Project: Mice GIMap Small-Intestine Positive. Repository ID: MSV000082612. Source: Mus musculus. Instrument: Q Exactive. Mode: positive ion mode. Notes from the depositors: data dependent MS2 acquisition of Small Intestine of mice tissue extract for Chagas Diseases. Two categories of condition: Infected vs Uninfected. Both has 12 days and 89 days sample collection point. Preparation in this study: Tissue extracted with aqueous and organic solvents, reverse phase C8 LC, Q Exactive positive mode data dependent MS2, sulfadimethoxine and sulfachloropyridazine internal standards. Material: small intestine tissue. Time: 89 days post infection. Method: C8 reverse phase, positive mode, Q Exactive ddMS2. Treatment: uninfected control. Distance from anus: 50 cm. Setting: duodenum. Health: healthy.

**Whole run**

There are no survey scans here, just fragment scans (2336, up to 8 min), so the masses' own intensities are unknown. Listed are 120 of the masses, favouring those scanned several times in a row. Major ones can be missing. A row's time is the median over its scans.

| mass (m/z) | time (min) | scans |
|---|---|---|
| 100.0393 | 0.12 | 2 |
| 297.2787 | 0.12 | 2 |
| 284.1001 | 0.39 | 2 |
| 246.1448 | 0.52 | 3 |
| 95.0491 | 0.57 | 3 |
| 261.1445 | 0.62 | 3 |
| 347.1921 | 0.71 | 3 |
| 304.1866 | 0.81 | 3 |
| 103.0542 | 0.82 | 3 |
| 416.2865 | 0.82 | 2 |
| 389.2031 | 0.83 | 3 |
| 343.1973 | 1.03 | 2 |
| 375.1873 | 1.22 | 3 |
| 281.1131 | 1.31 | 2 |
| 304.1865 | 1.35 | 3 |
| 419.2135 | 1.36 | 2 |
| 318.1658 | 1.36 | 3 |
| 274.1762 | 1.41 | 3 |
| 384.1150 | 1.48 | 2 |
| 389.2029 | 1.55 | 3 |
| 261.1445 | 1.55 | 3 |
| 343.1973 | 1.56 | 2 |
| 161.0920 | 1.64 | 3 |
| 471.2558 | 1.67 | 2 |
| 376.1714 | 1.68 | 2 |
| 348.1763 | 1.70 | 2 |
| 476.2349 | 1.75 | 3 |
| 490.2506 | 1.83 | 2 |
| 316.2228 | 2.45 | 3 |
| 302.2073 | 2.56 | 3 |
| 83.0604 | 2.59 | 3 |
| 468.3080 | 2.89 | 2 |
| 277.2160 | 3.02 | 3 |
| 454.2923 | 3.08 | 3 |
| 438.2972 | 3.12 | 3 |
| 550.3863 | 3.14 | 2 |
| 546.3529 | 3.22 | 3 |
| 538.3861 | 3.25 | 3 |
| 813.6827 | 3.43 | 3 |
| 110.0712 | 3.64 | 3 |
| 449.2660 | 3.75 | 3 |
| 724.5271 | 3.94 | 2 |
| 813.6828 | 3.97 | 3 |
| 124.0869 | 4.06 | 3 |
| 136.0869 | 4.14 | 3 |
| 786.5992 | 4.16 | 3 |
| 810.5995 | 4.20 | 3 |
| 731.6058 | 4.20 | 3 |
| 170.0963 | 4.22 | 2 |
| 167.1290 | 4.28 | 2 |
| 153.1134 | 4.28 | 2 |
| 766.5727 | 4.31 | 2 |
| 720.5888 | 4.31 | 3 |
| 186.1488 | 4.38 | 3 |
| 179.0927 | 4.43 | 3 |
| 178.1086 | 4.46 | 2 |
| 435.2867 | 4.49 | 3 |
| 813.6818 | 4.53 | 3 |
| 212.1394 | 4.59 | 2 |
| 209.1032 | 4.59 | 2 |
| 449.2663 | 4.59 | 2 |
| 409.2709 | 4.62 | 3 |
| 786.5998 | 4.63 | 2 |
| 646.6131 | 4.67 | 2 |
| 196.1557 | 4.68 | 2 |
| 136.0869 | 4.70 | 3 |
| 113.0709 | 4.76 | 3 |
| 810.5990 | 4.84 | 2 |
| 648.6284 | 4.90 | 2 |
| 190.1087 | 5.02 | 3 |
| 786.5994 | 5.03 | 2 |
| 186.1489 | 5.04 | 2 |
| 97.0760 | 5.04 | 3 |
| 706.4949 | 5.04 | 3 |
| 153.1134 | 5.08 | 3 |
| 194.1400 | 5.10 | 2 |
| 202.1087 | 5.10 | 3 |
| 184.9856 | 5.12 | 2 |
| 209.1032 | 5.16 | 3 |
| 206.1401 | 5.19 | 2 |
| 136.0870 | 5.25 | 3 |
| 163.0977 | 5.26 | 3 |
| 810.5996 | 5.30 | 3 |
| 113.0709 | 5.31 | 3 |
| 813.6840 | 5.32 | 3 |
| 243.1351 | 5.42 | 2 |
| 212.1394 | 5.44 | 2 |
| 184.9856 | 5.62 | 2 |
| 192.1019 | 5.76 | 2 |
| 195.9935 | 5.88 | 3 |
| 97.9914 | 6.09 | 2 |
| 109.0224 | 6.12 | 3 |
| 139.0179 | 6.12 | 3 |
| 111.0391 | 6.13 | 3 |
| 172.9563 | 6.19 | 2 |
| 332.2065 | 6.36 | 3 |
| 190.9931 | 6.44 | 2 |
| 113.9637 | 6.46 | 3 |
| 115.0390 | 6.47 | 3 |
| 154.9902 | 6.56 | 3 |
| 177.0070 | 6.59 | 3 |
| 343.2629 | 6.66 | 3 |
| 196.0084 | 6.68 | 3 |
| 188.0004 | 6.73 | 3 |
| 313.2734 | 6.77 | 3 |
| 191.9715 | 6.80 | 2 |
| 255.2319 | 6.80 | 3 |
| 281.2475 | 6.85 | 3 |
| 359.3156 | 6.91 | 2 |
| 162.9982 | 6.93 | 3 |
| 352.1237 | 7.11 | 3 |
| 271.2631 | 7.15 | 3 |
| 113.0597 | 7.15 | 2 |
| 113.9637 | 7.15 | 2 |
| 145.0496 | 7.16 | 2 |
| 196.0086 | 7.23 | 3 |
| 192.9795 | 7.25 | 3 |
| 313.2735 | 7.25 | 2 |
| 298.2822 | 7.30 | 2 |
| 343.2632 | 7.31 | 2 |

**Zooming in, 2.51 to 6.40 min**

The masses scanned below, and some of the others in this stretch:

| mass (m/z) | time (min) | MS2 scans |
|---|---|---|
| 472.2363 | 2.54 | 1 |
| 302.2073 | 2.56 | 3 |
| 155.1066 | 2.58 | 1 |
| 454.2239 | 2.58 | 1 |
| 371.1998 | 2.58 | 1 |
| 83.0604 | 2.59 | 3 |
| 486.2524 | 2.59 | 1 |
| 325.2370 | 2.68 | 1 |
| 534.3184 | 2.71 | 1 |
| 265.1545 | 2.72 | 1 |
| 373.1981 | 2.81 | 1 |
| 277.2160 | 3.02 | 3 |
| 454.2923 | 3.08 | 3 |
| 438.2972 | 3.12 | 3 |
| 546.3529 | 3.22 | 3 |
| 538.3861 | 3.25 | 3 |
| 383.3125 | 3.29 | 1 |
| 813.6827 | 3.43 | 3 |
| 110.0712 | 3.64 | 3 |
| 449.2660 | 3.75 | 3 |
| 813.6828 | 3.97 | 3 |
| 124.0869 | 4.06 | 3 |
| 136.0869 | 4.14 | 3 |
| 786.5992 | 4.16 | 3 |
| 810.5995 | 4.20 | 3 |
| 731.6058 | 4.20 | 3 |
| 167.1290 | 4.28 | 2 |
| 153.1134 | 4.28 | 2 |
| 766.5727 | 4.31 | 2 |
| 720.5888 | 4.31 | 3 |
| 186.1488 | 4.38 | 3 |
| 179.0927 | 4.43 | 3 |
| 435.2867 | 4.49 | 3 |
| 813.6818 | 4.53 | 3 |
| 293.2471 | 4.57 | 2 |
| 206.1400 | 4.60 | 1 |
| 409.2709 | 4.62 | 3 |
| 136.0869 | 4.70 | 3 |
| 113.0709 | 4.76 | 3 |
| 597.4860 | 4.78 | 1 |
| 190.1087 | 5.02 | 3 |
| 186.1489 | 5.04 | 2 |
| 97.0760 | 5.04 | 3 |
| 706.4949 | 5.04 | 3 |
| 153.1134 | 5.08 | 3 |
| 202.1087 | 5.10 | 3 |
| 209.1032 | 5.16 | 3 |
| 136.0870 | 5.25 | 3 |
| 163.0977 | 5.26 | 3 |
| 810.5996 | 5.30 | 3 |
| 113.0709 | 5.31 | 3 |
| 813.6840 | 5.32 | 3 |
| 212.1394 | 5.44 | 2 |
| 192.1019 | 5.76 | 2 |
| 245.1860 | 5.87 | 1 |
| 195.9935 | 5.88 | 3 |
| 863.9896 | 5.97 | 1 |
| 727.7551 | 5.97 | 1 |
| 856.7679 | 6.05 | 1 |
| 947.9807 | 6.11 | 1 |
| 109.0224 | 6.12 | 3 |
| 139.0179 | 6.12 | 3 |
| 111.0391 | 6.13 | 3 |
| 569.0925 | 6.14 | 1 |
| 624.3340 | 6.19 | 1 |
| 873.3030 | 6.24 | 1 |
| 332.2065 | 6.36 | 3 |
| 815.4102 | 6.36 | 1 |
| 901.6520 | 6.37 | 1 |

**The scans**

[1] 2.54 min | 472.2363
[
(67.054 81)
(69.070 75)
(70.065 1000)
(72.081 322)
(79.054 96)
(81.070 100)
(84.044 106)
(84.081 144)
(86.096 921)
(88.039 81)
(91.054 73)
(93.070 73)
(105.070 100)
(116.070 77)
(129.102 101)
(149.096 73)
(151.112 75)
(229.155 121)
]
By mass alone: 151.112 C10H15O+, 149.096 C10H13O+, 129.102 C6H13N2O+, 116.070 C5H10NO2+, 105.070 C8H9+, 93.070 C7H9+, 91.054 C7H7+, 88.039 C3H6NO2+, 86.096 C5H12N+, 84.081 C5H10N+, 84.044 C4H6NO+, 81.070 C6H9+, 79.054 C6H7+, 72.081 C4H10N+, 70.065 C4H8N+, 69.070 C5H9+, 67.054 C5H7+. Commonly read as 86.096 (leucine or isoleucine immonium), 70.065 (proline immonium), though other structures fit.

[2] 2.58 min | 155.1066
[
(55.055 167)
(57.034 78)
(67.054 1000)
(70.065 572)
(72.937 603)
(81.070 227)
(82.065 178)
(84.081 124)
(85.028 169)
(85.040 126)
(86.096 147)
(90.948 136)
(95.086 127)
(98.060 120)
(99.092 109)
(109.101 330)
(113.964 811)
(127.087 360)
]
Losses from the precursor: CH2O2 to 109.101, C2H4O2 to 95.086. By mass alone: 127.087 C6H11N2O+, 109.101 C8H13+, 99.092 C5H11N2+, 98.060 C5H8NO+, 95.086 C7H11+, 86.096 C5H12N+, 85.040 C3H5N2O+, 85.028 C4H5O2+, 84.081 C5H10N+, 82.065 C5H8N+, 81.070 C6H9+, 67.054 C5H7+, 57.034 C3H5O+, 55.055 C4H7+.

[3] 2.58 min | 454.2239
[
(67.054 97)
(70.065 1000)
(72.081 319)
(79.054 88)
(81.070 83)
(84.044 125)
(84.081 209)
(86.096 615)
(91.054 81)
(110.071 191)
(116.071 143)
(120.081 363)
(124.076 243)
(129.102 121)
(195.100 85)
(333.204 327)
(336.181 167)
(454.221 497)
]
By mass alone: 129.102 C6H13N2O+, 124.076 C7H10NO+, 120.081 C8H10N+, 116.071 C5H10NO2+, 110.071 C5H8N3+, 91.054 C7H7+, 86.096 C5H12N+, 84.081 C5H10N+, 84.044 C4H6NO+, 81.070 C6H9+, 79.054 C6H7+, 72.081 C4H10N+, 70.065 C4H8N+, 67.054 C5H7+. Commonly read as 120.081 (phenylalanine immonium), 110.071 (histidine immonium), 86.096 (leucine or isoleucine immonium), though other structures fit. Tentative formulas, best first: C27H28N5O2+ 0.49.

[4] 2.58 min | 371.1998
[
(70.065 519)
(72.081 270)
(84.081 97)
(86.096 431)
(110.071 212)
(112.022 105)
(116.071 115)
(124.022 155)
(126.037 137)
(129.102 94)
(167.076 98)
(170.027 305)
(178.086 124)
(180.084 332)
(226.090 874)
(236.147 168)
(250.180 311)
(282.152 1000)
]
Best ion formula, uncertain: C18H31N2O4S+. Estimated probability 0.52.
Annotated peaks:
  282.152: C15H24NO2S+ loss of C3H7NO2
  250.180: C15H24NO2+
  236.147: C14H22NS+
  226.090: C11H16NO2S+
  180.084: C10H14NS+
  178.086: C10H12NO2+
  170.027: C7H8NO2S+
  129.102: C6H13N2O+
  126.037: C6H8NS+
  124.022: C6H6NS+
  116.071: C5H10NO2+
  112.022: C5H6NS+
  86.096: C5H12N+
  84.081: C5H10N+
  72.081: C4H10N+
  70.065: C4H8N+

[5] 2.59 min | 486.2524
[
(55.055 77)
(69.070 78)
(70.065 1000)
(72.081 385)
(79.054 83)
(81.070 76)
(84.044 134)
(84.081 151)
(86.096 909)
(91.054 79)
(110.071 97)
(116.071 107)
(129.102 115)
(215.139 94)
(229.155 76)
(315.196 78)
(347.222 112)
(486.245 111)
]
By mass alone: 129.102 C6H13N2O+, 116.071 C5H10NO2+, 110.071 C5H8N3+, 91.054 C7H7+, 86.096 C5H12N+, 84.081 C5H10N+, 84.044 C4H6NO+, 81.070 C6H9+, 79.054 C6H7+, 72.081 C4H10N+, 70.065 C4H8N+, 69.070 C5H9+, 55.055 C4H7+. Commonly read as 86.096 (leucine or isoleucine immonium), 84.081 (lysine or pipecolate immonium), 70.065 (proline immonium), though other structures fit. Tentative formulas, best first: C25H36N5O3S+ 0.17.

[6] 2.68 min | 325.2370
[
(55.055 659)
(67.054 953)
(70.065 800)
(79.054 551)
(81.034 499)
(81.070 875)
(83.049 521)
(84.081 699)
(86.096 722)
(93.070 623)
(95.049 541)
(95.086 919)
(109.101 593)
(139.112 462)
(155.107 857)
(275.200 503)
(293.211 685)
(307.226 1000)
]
Losses from the precursor: H2O to 307.226, CH4O to 293.211. By mass alone: 155.107 C9H15O2+, 139.112 C9H15O+, 109.101 C8H13+, 95.086 C7H11+, 95.049 C6H7O+, 93.070 C7H9+, 86.096 C5H12N+, 84.081 C5H10N+, 83.049 C5H7O+, 81.070 C6H9+, 81.034 C5H5O+, 79.054 C6H7+, 70.065 C4H8N+, 67.054 C5H7+, 55.055 C4H7+. Commonly read as 86.096 (leucine or isoleucine immonium), 84.081 (lysine or pipecolate immonium), 70.065 (proline immonium), though other structures fit.

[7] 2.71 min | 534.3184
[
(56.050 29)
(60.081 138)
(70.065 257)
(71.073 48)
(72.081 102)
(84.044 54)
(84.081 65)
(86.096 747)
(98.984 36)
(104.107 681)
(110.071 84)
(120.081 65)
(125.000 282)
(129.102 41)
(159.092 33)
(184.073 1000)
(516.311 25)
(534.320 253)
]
A weak lead: PC 18:2, C26H48NO8P, [M+H]+. Estimated probability 0.69.
Annotated peaks:
  534.320: C26H49NO8P+ precursor
  184.073: C5H15NO4P+
  125.000: C2H6O4P+
  120.081: C8H10N+
  104.107: C5H14NO+
  86.096: C5H12N+
  84.081: C5H10N+
  84.044: C4H6NO+
  72.081: C4H10N+
  70.065: C4H8N+
  60.081: C3H10N+

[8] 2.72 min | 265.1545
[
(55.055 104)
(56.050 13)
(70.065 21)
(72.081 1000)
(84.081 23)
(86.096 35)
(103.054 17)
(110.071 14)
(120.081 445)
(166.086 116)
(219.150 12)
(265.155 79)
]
Likely Valylphenylalanine, CC(C)C(N)C(=O)NC(Cc1ccccc1)C(=O)O or a close isomer (C14H20N2O3, [M+H]+). Estimated probability 0.77. Likely class: Carboxylic acids and derivatives.
Annotated peaks:
  265.155: C14H21N2O3+ precursor
  166.086: C9H12NO2+ loss of C5H9NO
  120.081: C8H10N+
  72.081: C4H10N+
  55.055: C4H7+

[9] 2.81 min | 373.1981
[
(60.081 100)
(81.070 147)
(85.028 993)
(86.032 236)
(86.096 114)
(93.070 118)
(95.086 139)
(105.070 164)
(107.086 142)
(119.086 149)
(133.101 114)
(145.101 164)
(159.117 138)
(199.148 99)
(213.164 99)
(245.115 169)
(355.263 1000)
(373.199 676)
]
By mass alone: 159.117 C12H15+, 145.101 C11H13+, 133.101 C10H13+, 119.086 C9H11+, 107.086 C8H11+, 105.070 C8H9+, 95.086 C7H11+, 93.070 C7H9+, 86.096 C5H12N+, 85.028 C4H5O2+, 81.070 C6H9+, 60.081 C3H10N+. Commonly read as 85.028 (the acylcarnitine marker), though other structures fit.

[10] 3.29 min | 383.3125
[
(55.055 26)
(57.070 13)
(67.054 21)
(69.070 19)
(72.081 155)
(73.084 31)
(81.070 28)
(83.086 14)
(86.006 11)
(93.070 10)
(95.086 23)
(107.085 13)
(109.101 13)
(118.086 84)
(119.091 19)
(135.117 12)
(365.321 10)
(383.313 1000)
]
Composition C21H44NaO4+; not identified further. Another ion of the same compound would help confirm this.

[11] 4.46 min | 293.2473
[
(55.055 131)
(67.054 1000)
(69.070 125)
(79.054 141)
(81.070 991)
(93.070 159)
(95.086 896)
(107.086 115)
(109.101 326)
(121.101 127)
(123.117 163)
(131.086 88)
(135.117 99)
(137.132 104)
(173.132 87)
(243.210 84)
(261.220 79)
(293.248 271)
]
A weak lead: FA 18:3 methyl ester, C19H32O2, [M+H]+. Estimated probability 0.84.
Annotated peaks:
  293.248: C19H33O2+ precursor
  243.210: C18H27+
  137.132: C10H17+
  135.117: C10H15+
  131.086: C10H11+
  123.117: C9H15+
  121.101: C9H13+
  109.101: C8H13+
  107.086: C8H11+
  95.086: C7H11+
  93.070: C7H9+
  81.070: C6H9+
  79.054: C6H7+
  69.070: C5H9+
  67.054: C5H7+
  55.055: C4H7+

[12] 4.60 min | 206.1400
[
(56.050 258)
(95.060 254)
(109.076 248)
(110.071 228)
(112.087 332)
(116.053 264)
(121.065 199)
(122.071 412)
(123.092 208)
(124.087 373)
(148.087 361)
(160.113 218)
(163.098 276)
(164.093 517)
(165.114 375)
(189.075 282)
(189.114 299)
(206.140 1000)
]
Best ion formula, uncertain: C10H16N5+. Estimated probability 0.80.
Annotated peaks:
  206.140: C10H16N5+ precursor
  189.114: C10H13N4+ loss of NH3
  165.114: C8H13N4+ loss of C2H3N
  164.093: C7H10N5+ loss of C3H6
  163.098: C8H11N4+ loss of C2H5N
  148.087: C8H10N3+ loss of C2H6N2
  124.087: C6H10N3+ loss of C4H6N2
  123.092: C7H11N2+ loss of C3H5N3
  122.071: C6H8N3+ loss of C4H8N2
  112.087: C5H10N3+ loss of C5H6N2
  110.071: C5H8N3+ loss of C5H8N2
  109.076: C6H9N2+ loss of C4H7N3
  95.060: C5H7N2+
  56.050: C3H6N+

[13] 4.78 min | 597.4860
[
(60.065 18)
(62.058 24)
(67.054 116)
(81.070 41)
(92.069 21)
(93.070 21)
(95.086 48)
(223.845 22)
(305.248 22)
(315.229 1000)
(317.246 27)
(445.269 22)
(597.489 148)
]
Ion C37H66NaO4+, likely [M+Na]+ of C37H66O4; structure open. Estimated probability 0.77.
Annotated peaks:
  597.489: C37H66NaO4+ precursor
  315.229: C19H32NaO2+
  95.086: C7H11+
  81.070: C6H9+
  67.054: C5H7+

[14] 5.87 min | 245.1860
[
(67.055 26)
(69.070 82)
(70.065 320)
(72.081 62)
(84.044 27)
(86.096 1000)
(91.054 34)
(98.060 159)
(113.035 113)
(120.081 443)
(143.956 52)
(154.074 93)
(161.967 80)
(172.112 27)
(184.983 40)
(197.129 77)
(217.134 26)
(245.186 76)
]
[M+H]+ of C12H24N2O3; a weak lead is H-Leu-Ile-OH, CCC(C)C(NC(=O)C(N)CC(C)C)C(=O)O or something close to it. Estimated probability 0.54. Likely class: Carboxylic acids and derivatives.
Annotated peaks:
  245.186: C12H25N2O3+ precursor
  197.129: C10H17N2O2+
  120.081: C8H10N+
  113.035: C4H5N2O2+
  98.060: C5H8NO+
  86.096: C5H12N+
  72.081: C4H10N+
  70.065: C4H8N+
  69.070: C5H9+

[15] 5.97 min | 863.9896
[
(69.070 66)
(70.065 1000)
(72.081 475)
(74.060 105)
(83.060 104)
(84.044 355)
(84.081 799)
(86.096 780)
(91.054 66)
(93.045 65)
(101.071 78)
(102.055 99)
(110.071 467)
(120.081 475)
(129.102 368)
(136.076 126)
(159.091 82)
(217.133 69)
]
By mass alone: 159.091 C10H11N2+, 136.076 C8H10NO+, 129.102 C6H13N2O+, 120.081 C8H10N+, 110.071 C5H8N3+, 102.055 C4H8NO2+, 101.071 C4H9N2O+, 93.045 C5H5N2+, 91.054 C7H7+, 86.096 C5H12N+, 84.081 C5H10N+, 84.044 C4H6NO+, 83.060 C4H7N2+, 74.060 C3H8NO+, 72.081 C4H10N+, 70.065 C4H8N+, 69.070 C5H9+. Commonly read as 120.081 (phenylalanine immonium), 110.071 (histidine immonium), 86.096 (leucine or isoleucine immonium), though other structures fit.

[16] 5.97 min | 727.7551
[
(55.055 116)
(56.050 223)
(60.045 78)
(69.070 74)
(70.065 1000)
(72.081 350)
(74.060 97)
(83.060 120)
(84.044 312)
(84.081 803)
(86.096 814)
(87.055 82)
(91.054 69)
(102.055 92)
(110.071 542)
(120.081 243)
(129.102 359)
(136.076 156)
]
By mass alone: 136.076 C8H10NO+, 129.102 C6H13N2O+, 120.081 C8H10N+, 110.071 C5H8N3+, 102.055 C4H8NO2+, 91.054 C7H7+, 87.055 C3H7N2O+, 86.096 C5H12N+, 84.081 C5H10N+, 84.044 C4H6NO+, 83.060 C4H7N2+, 74.060 C3H8NO+, 72.081 C4H10N+, 70.065 C4H8N+, 69.070 C5H9+, 60.045 C2H6NO+, 56.050 C3H6N+, 55.055 C4H7+. Commonly read as 136.076 (tyrosine immonium), 120.081 (phenylalanine immonium), 110.071 (histidine immonium), though other structures fit.

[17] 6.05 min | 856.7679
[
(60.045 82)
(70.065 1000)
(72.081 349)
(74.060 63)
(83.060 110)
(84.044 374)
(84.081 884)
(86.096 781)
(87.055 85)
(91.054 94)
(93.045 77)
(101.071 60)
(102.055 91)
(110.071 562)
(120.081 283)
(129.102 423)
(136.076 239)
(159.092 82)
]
By mass alone: 159.092 C10H11N2+, 136.076 C8H10NO+, 129.102 C6H13N2O+, 120.081 C8H10N+, 110.071 C5H8N3+, 102.055 C4H8NO2+, 101.071 C4H9N2O+, 93.045 C5H5N2+, 91.054 C7H7+, 87.055 C3H7N2O+, 86.096 C5H12N+, 84.081 C5H10N+, 84.044 C4H6NO+, 83.060 C4H7N2+, 74.060 C3H8NO+, 72.081 C4H10N+, 70.065 C4H8N+, 60.045 C2H6NO+. Commonly read as 136.076 (tyrosine immonium), 120.081 (phenylalanine immonium), 110.071 (histidine immonium), though other structures fit.

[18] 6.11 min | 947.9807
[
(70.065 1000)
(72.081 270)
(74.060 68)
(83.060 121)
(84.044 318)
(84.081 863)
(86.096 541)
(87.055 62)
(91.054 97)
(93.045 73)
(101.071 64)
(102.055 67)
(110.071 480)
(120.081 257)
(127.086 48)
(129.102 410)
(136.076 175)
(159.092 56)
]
By mass alone: 159.092 C10H11N2+, 136.076 C8H10NO+, 129.102 C6H13N2O+, 120.081 C8H10N+, 110.071 C5H8N3+, 102.055 C4H8NO2+, 101.071 C4H9N2O+, 93.045 C5H5N2+, 91.054 C7H7+, 87.055 C3H7N2O+, 86.096 C5H12N+, 84.081 C5H10N+, 84.044 C4H6NO+, 83.060 C4H7N2+, 74.060 C3H8NO+, 72.081 C4H10N+, 70.065 C4H8N+. Commonly read as 136.076 (tyrosine immonium), 120.081 (phenylalanine immonium), 110.071 (histidine immonium), though other structures fit.

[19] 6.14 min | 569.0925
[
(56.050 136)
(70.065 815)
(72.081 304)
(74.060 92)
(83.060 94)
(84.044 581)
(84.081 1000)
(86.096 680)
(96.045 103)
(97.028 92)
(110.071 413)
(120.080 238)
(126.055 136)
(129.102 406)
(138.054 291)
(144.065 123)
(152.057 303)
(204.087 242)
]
By mass alone: 144.065 C6H10NO3+, 129.102 C6H13N2O+, 126.055 C6H8NO2+, 120.080 C8H10N+, 110.071 C5H8N3+, 97.028 C5H5O2+, 96.045 C5H6NO+, 86.096 C5H12N+, 84.081 C5H10N+, 84.044 C4H6NO+, 83.060 C4H7N2+, 74.060 C3H8NO+, 72.081 C4H10N+, 70.065 C4H8N+, 56.050 C3H6N+. Commonly read as 120.080 (phenylalanine immonium), 110.071 (histidine immonium), 86.096 (leucine or isoleucine immonium), though other structures fit.

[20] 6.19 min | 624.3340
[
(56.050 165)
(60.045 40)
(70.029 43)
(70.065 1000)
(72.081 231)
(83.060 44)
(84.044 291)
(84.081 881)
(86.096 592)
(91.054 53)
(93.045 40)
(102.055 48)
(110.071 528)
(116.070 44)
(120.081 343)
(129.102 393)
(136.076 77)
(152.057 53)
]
By mass alone: 136.076 C8H10NO+, 129.102 C6H13N2O+, 120.081 C8H10N+, 110.071 C5H8N3+, 91.054 C7H7+, 86.096 C5H12N+, 84.081 C5H10N+, 84.044 C4H6NO+, 72.081 C4H10N+, 70.065 C4H8N+, 56.050 C3H6N+. Commonly read as 120.081 (phenylalanine immonium), 110.071 (histidine immonium), 86.096 (leucine or isoleucine immonium), though other structures fit. Tentative formulas, best first: C27H50N3O13+ 0.10.

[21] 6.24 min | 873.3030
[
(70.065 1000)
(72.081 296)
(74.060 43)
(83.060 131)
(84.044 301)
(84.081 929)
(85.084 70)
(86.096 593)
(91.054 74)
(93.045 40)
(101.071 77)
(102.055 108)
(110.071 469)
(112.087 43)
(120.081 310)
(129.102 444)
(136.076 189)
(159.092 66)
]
By mass alone: 159.092 C10H11N2+, 136.076 C8H10NO+, 129.102 C6H13N2O+, 120.081 C8H10N+, 110.071 C5H8N3+, 102.055 C4H8NO2+, 101.071 C4H9N2O+, 91.054 C7H7+, 86.096 C5H12N+, 84.081 C5H10N+, 84.044 C4H6NO+, 83.060 C4H7N2+, 72.081 C4H10N+, 70.065 C4H8N+. Commonly read as 136.076 (tyrosine immonium), 120.081 (phenylalanine immonium), 110.071 (histidine immonium), though other structures fit.

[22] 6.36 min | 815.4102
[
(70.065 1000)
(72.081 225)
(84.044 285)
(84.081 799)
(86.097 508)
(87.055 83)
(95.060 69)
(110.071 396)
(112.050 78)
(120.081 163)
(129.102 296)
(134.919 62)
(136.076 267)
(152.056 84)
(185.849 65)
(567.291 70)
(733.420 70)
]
By mass alone: 136.076 C8H10NO+, 129.102 C6H13N2O+, 120.081 C8H10N+, 110.071 C5H8N3+, 95.060 C5H7N2+, 87.055 C3H7N2O+, 86.097 C5H12N+, 84.081 C5H10N+, 84.044 C4H6NO+, 72.081 C4H10N+, 70.065 C4H8N+. Commonly read as 136.076 (tyrosine immonium), 120.081 (phenylalanine immonium), 110.071 (histidine immonium), though other structures fit.

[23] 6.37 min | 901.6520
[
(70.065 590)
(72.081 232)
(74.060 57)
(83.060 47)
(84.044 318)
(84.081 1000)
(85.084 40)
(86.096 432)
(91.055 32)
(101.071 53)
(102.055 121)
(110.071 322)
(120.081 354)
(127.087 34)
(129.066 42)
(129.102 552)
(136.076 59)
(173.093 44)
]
By mass alone: 136.076 C8H10NO+, 129.102 C6H13N2O+, 120.081 C8H10N+, 110.071 C5H8N3+, 102.055 C4H8NO2+, 101.071 C4H9N2O+, 86.096 C5H12N+, 84.081 C5H10N+, 84.044 C4H6NO+, 74.060 C3H8NO+, 72.081 C4H10N+, 70.065 C4H8N+. Commonly read as 120.081 (phenylalanine immonium), 110.071 (histidine immonium), 86.096 (leucine or isoleucine immonium), though other structures fit.

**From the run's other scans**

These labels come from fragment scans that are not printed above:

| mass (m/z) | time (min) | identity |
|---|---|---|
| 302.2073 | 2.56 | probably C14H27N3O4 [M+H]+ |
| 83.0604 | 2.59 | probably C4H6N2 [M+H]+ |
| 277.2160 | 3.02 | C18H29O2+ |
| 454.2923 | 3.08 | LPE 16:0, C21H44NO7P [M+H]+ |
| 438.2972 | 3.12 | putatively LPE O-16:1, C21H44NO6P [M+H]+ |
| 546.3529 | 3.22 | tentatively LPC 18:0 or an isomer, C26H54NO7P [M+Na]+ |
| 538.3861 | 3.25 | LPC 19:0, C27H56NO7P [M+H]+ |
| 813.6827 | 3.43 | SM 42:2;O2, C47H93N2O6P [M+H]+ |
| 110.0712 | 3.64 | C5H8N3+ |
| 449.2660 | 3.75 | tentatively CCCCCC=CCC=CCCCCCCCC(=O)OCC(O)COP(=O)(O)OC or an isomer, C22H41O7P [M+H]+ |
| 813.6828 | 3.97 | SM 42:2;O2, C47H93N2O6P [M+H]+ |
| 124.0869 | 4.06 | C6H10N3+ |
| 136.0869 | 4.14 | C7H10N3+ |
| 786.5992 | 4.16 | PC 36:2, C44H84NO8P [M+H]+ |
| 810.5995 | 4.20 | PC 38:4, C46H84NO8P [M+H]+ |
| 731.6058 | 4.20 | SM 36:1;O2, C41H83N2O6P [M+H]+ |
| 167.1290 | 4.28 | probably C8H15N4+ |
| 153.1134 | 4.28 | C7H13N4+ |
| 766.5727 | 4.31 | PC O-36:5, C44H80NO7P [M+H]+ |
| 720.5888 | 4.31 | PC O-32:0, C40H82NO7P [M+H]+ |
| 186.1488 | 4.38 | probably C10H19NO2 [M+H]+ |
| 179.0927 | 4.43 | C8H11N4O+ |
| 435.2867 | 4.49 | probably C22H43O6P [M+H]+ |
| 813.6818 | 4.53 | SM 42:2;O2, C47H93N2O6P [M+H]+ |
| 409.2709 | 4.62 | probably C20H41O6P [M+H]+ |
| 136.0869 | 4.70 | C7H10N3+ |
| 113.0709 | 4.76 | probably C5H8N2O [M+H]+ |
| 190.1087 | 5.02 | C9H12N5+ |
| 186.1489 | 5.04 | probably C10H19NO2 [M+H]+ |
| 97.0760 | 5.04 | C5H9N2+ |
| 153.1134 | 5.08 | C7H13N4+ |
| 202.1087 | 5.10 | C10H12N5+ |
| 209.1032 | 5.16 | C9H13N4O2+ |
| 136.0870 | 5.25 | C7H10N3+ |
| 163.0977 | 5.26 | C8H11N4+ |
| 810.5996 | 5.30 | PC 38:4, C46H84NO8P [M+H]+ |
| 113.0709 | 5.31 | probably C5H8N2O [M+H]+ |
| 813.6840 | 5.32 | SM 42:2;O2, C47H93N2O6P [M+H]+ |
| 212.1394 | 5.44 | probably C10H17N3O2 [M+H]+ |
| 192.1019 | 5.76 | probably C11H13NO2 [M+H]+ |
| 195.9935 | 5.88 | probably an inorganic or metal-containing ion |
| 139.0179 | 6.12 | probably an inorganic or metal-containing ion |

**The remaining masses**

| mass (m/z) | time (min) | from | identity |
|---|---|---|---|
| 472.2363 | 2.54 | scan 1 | unknown |
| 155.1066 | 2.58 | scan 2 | unknown |
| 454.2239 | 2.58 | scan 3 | unknown |
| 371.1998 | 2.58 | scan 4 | tentatively C18H31N2O4S+ |
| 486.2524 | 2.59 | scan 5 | unknown |
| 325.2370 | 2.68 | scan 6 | unknown |
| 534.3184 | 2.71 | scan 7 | tentatively PC 18:2, C26H48NO8P [M+H]+ |
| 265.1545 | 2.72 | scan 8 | likely Valylphenylalanine or an isomer, C14H20N2O3 [M+H]+ |
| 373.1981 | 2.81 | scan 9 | unknown |
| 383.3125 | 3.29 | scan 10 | probably C21H44NaO4+ |
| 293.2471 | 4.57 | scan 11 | tentatively FA 18:3 methyl ester, C19H32O2 [M+H]+ |
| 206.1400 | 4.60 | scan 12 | tentatively C10H16N5+ |
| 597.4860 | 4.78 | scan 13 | probably C37H66O4 [M+Na]+ |
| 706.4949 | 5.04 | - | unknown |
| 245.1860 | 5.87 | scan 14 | tentatively H-Leu-Ile-OH or an isomer, C12H24N2O3 [M+H]+ |
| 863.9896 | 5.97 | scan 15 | unknown |
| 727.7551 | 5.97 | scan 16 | unknown |
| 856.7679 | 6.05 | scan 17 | unknown |
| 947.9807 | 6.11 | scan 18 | unknown |
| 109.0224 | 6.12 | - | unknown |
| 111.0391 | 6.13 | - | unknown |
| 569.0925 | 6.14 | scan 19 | unknown |
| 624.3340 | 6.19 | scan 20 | unknown |
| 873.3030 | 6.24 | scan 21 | unknown |
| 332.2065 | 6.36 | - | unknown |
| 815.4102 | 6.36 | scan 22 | unknown |
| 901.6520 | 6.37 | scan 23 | unknown |